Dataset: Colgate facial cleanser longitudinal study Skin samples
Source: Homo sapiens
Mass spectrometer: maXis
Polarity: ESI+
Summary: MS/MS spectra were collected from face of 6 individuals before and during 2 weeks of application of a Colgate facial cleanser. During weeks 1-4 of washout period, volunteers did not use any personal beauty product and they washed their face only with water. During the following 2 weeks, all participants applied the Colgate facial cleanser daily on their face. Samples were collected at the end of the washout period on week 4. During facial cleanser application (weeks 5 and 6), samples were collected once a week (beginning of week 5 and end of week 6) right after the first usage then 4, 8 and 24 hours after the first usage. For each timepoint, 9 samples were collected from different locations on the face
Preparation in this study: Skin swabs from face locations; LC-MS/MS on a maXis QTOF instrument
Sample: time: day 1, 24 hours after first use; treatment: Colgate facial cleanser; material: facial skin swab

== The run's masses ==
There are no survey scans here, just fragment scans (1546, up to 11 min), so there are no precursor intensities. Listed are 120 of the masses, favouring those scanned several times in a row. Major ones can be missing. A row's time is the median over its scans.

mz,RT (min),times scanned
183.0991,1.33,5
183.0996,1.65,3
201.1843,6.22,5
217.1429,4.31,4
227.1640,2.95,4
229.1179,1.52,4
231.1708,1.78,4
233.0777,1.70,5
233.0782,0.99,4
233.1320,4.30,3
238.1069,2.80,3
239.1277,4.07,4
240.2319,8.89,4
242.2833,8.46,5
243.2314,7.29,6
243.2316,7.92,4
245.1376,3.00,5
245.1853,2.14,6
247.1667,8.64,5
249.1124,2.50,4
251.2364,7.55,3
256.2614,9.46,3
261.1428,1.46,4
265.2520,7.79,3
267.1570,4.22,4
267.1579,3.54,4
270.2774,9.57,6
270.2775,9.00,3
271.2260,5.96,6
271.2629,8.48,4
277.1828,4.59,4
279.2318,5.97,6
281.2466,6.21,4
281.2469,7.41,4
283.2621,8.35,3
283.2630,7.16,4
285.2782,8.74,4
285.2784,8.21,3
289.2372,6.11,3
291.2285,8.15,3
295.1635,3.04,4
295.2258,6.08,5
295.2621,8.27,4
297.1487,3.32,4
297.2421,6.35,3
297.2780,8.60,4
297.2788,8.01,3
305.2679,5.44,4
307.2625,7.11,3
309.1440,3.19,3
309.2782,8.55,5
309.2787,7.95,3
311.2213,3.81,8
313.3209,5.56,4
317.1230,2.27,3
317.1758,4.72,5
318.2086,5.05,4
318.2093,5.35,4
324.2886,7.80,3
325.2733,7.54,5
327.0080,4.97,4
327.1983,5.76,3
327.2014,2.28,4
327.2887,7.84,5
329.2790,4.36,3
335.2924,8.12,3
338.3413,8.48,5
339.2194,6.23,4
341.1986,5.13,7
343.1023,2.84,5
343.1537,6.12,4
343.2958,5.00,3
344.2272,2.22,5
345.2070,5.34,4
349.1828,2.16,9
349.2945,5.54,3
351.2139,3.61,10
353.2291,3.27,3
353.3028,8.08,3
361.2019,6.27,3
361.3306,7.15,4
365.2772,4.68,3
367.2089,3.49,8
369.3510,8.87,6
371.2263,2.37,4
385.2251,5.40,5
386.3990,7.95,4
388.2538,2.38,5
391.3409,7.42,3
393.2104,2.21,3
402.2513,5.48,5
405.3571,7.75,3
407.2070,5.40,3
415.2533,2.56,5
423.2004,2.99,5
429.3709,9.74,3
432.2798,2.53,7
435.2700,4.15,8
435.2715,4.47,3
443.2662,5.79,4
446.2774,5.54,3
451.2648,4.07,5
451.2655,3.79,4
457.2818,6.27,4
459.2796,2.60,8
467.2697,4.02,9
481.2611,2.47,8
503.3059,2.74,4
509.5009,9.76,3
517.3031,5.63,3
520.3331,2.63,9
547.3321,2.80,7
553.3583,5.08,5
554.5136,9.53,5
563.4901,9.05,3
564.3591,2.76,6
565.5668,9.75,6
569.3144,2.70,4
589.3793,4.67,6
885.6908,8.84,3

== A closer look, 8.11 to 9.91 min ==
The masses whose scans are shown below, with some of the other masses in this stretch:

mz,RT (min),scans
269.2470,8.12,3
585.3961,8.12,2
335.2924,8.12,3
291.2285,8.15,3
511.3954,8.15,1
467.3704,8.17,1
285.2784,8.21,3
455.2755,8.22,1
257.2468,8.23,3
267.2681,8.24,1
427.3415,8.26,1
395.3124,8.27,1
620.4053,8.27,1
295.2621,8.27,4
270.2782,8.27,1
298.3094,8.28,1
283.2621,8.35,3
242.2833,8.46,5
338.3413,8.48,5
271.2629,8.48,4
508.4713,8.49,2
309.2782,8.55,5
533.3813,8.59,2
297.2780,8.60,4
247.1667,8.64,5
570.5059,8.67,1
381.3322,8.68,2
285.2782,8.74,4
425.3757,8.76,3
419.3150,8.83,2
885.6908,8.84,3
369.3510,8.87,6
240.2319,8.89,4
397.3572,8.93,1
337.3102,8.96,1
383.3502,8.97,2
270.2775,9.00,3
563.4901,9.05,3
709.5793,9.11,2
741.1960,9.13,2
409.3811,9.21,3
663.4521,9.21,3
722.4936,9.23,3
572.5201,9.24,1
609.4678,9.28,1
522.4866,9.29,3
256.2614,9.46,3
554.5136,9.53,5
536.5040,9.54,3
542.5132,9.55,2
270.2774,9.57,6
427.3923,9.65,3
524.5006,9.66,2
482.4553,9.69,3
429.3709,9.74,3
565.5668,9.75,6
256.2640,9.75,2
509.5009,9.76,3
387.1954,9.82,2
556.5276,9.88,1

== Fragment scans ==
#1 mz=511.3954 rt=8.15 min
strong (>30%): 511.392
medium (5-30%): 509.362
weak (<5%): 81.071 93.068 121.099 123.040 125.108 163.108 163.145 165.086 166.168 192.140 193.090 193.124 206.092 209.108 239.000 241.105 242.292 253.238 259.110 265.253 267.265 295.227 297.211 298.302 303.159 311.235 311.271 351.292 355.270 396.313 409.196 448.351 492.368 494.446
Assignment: Fragments with one fitting formula: 125.108 C7H13N2+, 81.071 C6H9+. Formula: undetermined. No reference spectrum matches.

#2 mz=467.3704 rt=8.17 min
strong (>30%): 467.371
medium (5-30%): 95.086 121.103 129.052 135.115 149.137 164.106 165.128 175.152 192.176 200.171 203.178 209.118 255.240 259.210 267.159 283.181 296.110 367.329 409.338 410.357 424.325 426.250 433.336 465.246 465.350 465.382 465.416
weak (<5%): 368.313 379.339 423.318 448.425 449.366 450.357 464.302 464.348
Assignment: Fragments with one fitting formula: 165.128 C11H17O+, 95.086 C7H11+. Formula: undetermined. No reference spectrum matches.

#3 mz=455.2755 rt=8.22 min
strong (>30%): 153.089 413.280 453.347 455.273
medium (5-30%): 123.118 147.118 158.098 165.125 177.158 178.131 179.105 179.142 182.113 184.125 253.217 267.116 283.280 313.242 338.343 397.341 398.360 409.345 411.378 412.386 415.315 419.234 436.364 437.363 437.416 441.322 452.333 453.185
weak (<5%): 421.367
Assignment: Tentative composition C26H40NaO5+. This ion alone may not settle the call.

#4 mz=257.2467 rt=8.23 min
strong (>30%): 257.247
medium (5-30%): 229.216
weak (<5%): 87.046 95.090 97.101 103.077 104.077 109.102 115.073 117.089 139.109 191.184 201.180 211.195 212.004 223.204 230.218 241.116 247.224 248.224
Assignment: Likely Ethyl myristate, CCCCCCCCCCCCCC(=O)OCC or a close isomer (C16H32O2, [M+H]+). Estimated probability 0.79. Likely class: Fatty Acyls.
Candidates for C16H32O2 [M+H]+, with the chance of each:
  Ethyl myristate, CCCCCCCCCCCCCC(=O)OCC, p=0.33
  none of these, p=0.67
Fragment ions:
  97.101 = C7H13+
  103.077 = C5H11O2+
  109.102 = C8H13+
  223.204 = C15H27O+
  229.216 = C14H29O2+ loss of C2H4
  257.247 = C16H33O2+ precursor

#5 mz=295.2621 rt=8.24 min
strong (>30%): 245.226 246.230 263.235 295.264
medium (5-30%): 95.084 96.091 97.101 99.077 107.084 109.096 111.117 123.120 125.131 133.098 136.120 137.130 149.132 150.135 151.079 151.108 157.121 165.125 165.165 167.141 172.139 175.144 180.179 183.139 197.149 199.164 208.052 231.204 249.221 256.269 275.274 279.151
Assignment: The ion is C19H35O2+.

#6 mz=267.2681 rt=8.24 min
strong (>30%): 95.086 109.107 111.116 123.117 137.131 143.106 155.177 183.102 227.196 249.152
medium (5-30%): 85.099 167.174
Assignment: Tentative composition C18H35O+.

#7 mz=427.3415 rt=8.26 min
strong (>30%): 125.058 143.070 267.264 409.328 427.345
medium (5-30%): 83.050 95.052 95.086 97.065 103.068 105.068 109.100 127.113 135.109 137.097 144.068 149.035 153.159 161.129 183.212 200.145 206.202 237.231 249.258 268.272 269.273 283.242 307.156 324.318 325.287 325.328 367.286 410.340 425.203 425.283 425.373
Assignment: Tentative composition C25H47O5+. Estimated probability 0.81.
Candidates for C25H46O5 [M+H]+, with the chance of each:
  CCCCCCCCCCCCCCCCOC(=O)C1CC(O)CCC1C(=O)OC, p=0.10
  7-octadecanoyloxy-7-oxoheptanoic acid, CCCCCCCCCCCCCCCCCC(=O)OC(=O)CCCCCC(=O)O, p=0.04
  none of these, p=0.86
Fragment ions:
  83.050 = C5H7O+
  95.086 = C7H11+
  97.065 = C6H9O+
  109.100 = C8H13+
  125.058 = C7H9O2+
  127.113 = C8H15O+
  137.097 = C9H13O+
  143.070 = C7H11O3+
  183.212 = C13H27+
  249.258 = C18H33+
  325.287 = C24H37+
  367.286 = C22H39O4+ loss of C3H8O
  409.328 = C25H45O4+ loss of H2O
  427.345 = C25H47O5+ precursor

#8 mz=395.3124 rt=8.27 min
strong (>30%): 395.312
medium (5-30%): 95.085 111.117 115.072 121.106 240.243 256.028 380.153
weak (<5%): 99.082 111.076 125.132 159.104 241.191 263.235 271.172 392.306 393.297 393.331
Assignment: Fragments with one fitting formula: 125.132 C9H17+, 111.117 C8H15+. Formula: undetermined. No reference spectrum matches.

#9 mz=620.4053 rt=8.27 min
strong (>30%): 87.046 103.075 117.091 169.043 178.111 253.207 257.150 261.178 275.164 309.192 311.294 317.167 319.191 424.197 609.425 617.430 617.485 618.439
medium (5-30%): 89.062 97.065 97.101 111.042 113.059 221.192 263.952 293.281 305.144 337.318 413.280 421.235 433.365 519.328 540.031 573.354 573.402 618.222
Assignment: Fragments with one fitting formula: 97.101 C7H13+, 97.065 C6H9O+. Formula: undetermined. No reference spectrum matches.

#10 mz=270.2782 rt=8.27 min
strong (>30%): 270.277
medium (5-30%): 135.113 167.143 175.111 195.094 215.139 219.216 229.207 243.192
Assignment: The ion is C17H36NO+. A better scan would help confirm this.

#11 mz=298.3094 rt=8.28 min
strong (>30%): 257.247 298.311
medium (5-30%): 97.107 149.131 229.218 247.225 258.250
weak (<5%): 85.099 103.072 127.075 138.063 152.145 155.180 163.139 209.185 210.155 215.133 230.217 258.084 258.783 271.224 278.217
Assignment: Tentative composition C19H40NO+.

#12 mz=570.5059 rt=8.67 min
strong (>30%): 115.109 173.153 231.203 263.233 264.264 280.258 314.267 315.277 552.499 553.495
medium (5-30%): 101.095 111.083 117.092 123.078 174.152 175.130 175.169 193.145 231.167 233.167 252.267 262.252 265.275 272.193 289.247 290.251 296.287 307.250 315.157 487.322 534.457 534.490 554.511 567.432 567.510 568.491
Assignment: Tentative composition C34H68NO5+. Much of the strong signal is not assigned to this ion.

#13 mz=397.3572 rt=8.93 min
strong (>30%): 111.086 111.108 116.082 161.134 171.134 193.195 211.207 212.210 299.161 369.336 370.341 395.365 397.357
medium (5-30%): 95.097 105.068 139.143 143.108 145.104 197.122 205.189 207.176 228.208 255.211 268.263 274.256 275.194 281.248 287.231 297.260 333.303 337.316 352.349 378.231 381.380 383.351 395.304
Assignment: Fragments with one fitting formula: 143.108 C8H15O2+. Formula: undetermined. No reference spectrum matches.

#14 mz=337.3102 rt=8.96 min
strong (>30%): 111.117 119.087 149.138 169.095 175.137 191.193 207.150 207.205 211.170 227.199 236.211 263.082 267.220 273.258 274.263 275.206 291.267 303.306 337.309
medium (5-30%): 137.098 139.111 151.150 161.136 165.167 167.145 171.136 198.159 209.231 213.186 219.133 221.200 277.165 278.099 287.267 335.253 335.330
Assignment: Tentative composition C22H41O2+. Much of the strong signal is not assigned to this ion.

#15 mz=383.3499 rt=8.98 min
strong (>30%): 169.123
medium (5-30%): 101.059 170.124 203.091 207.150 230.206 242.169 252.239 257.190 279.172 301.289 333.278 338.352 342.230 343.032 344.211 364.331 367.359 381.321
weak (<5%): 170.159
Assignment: Tentative composition C24H47O3+. A better scan would help confirm this. Estimated probability 0.72.
Fragment ions:
  101.059 = C5H9O2+
  169.123 = C10H17O2+
  301.289 = C22H37+

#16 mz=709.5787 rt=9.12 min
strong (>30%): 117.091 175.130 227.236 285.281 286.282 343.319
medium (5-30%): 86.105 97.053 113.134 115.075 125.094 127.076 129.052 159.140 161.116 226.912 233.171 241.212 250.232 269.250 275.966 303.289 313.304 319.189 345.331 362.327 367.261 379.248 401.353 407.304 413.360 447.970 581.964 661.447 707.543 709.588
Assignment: Tentative composition C39H81O10+. A better scan would help confirm this.

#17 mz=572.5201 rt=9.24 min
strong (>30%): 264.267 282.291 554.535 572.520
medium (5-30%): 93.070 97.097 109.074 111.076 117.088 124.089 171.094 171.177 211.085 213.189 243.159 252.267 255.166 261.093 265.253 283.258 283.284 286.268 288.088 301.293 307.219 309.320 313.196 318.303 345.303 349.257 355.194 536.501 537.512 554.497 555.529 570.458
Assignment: Tentative composition C34H70NO5+. A better scan would help confirm this.

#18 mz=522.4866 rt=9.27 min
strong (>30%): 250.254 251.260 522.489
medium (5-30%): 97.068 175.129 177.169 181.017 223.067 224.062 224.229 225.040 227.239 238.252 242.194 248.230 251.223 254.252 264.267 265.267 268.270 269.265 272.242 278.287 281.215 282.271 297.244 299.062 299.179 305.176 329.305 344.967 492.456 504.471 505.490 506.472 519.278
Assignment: Tentative composition C33H64NO3+.

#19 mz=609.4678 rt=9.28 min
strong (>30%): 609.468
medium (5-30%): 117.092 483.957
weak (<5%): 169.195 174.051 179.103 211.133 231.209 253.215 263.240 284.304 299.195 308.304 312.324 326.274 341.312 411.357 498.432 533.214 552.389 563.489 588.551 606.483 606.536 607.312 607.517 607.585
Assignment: Fragments with one fitting formula: 169.195 C12H25+, 117.092 C6H13O2+. Formula: undetermined. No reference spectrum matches.

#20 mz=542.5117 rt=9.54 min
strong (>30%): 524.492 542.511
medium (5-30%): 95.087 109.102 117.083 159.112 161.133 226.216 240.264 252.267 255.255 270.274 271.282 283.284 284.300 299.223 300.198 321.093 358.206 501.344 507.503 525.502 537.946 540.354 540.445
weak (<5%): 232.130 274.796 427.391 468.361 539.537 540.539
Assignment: Tentative composition C33H68NO4+. This ion alone may not settle the call.

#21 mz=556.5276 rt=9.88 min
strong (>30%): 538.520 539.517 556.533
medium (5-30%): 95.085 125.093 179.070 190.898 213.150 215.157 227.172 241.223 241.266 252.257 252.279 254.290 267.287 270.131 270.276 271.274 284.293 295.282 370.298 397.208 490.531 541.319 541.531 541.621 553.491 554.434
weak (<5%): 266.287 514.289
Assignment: Tentatively the lipid Cer 34:0;O3 (C34H69NO4, [M+H]+).

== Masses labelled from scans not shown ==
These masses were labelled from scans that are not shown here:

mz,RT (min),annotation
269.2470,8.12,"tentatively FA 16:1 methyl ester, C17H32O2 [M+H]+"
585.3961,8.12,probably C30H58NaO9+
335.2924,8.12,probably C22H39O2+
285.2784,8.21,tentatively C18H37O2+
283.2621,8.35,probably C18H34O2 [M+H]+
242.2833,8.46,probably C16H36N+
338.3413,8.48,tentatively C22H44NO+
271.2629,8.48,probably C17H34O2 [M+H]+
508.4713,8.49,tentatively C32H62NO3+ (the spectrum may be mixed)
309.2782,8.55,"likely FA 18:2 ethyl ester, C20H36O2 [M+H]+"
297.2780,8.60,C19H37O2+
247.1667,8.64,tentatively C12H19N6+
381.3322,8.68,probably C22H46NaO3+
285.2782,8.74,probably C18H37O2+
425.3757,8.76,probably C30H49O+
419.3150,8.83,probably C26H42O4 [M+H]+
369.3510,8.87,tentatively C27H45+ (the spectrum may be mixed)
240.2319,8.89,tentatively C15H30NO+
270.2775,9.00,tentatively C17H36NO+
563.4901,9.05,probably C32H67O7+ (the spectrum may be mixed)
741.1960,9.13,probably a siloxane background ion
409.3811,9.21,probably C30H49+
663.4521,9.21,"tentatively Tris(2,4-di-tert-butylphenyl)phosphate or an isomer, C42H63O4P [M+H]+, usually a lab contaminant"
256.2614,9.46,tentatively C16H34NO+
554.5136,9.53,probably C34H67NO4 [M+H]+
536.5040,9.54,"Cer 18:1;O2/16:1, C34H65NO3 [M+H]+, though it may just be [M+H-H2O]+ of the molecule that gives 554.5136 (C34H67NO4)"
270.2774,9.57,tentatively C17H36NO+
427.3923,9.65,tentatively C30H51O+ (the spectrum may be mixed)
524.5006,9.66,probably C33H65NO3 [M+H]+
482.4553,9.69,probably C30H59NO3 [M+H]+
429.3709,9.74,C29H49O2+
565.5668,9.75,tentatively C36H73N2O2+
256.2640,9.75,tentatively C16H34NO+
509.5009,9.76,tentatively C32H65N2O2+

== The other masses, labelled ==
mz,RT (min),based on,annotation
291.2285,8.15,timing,probably [M+Na]+ of the molecule that gives 269.2470 (tentatively FA 16:1 methyl ester)
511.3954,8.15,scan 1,unassigned
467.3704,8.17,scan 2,unassigned
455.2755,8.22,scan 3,tentatively C26H40NaO5+
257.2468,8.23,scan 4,"likely Ethyl myristate or an isomer, C16H32O2 [M+H]+"
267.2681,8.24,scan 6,tentatively C18H35O+
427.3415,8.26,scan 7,tentatively C25H47O5+
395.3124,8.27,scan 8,unassigned
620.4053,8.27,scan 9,unassigned
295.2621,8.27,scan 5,probably C19H35O2+
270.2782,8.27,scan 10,probably C17H36NO+
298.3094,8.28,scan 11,tentatively C19H40NO+
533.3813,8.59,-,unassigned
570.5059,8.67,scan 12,tentatively C34H68NO5+ (the spectrum may be mixed)
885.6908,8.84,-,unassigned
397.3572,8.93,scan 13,unassigned
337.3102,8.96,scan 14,tentatively C22H41O2+ (the spectrum may be mixed)
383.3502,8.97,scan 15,tentatively C24H47O3+
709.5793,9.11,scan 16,tentatively C39H81O10+
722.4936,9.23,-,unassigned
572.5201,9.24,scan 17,tentatively C34H70NO5+
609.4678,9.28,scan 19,unassigned
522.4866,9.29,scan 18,tentatively C33H64NO3+
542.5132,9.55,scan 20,tentatively C33H68NO4+
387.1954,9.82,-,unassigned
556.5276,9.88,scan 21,"tentatively Cer 34:0;O3, C34H69NO4 [M+H]+"

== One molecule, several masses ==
- At 8.12 min, 2 masses probably come from one molecule, tentatively FA 16:1 methyl ester (C17H32O2): 269.2470 [M+H]+ and 291.2285 [M+Na]+.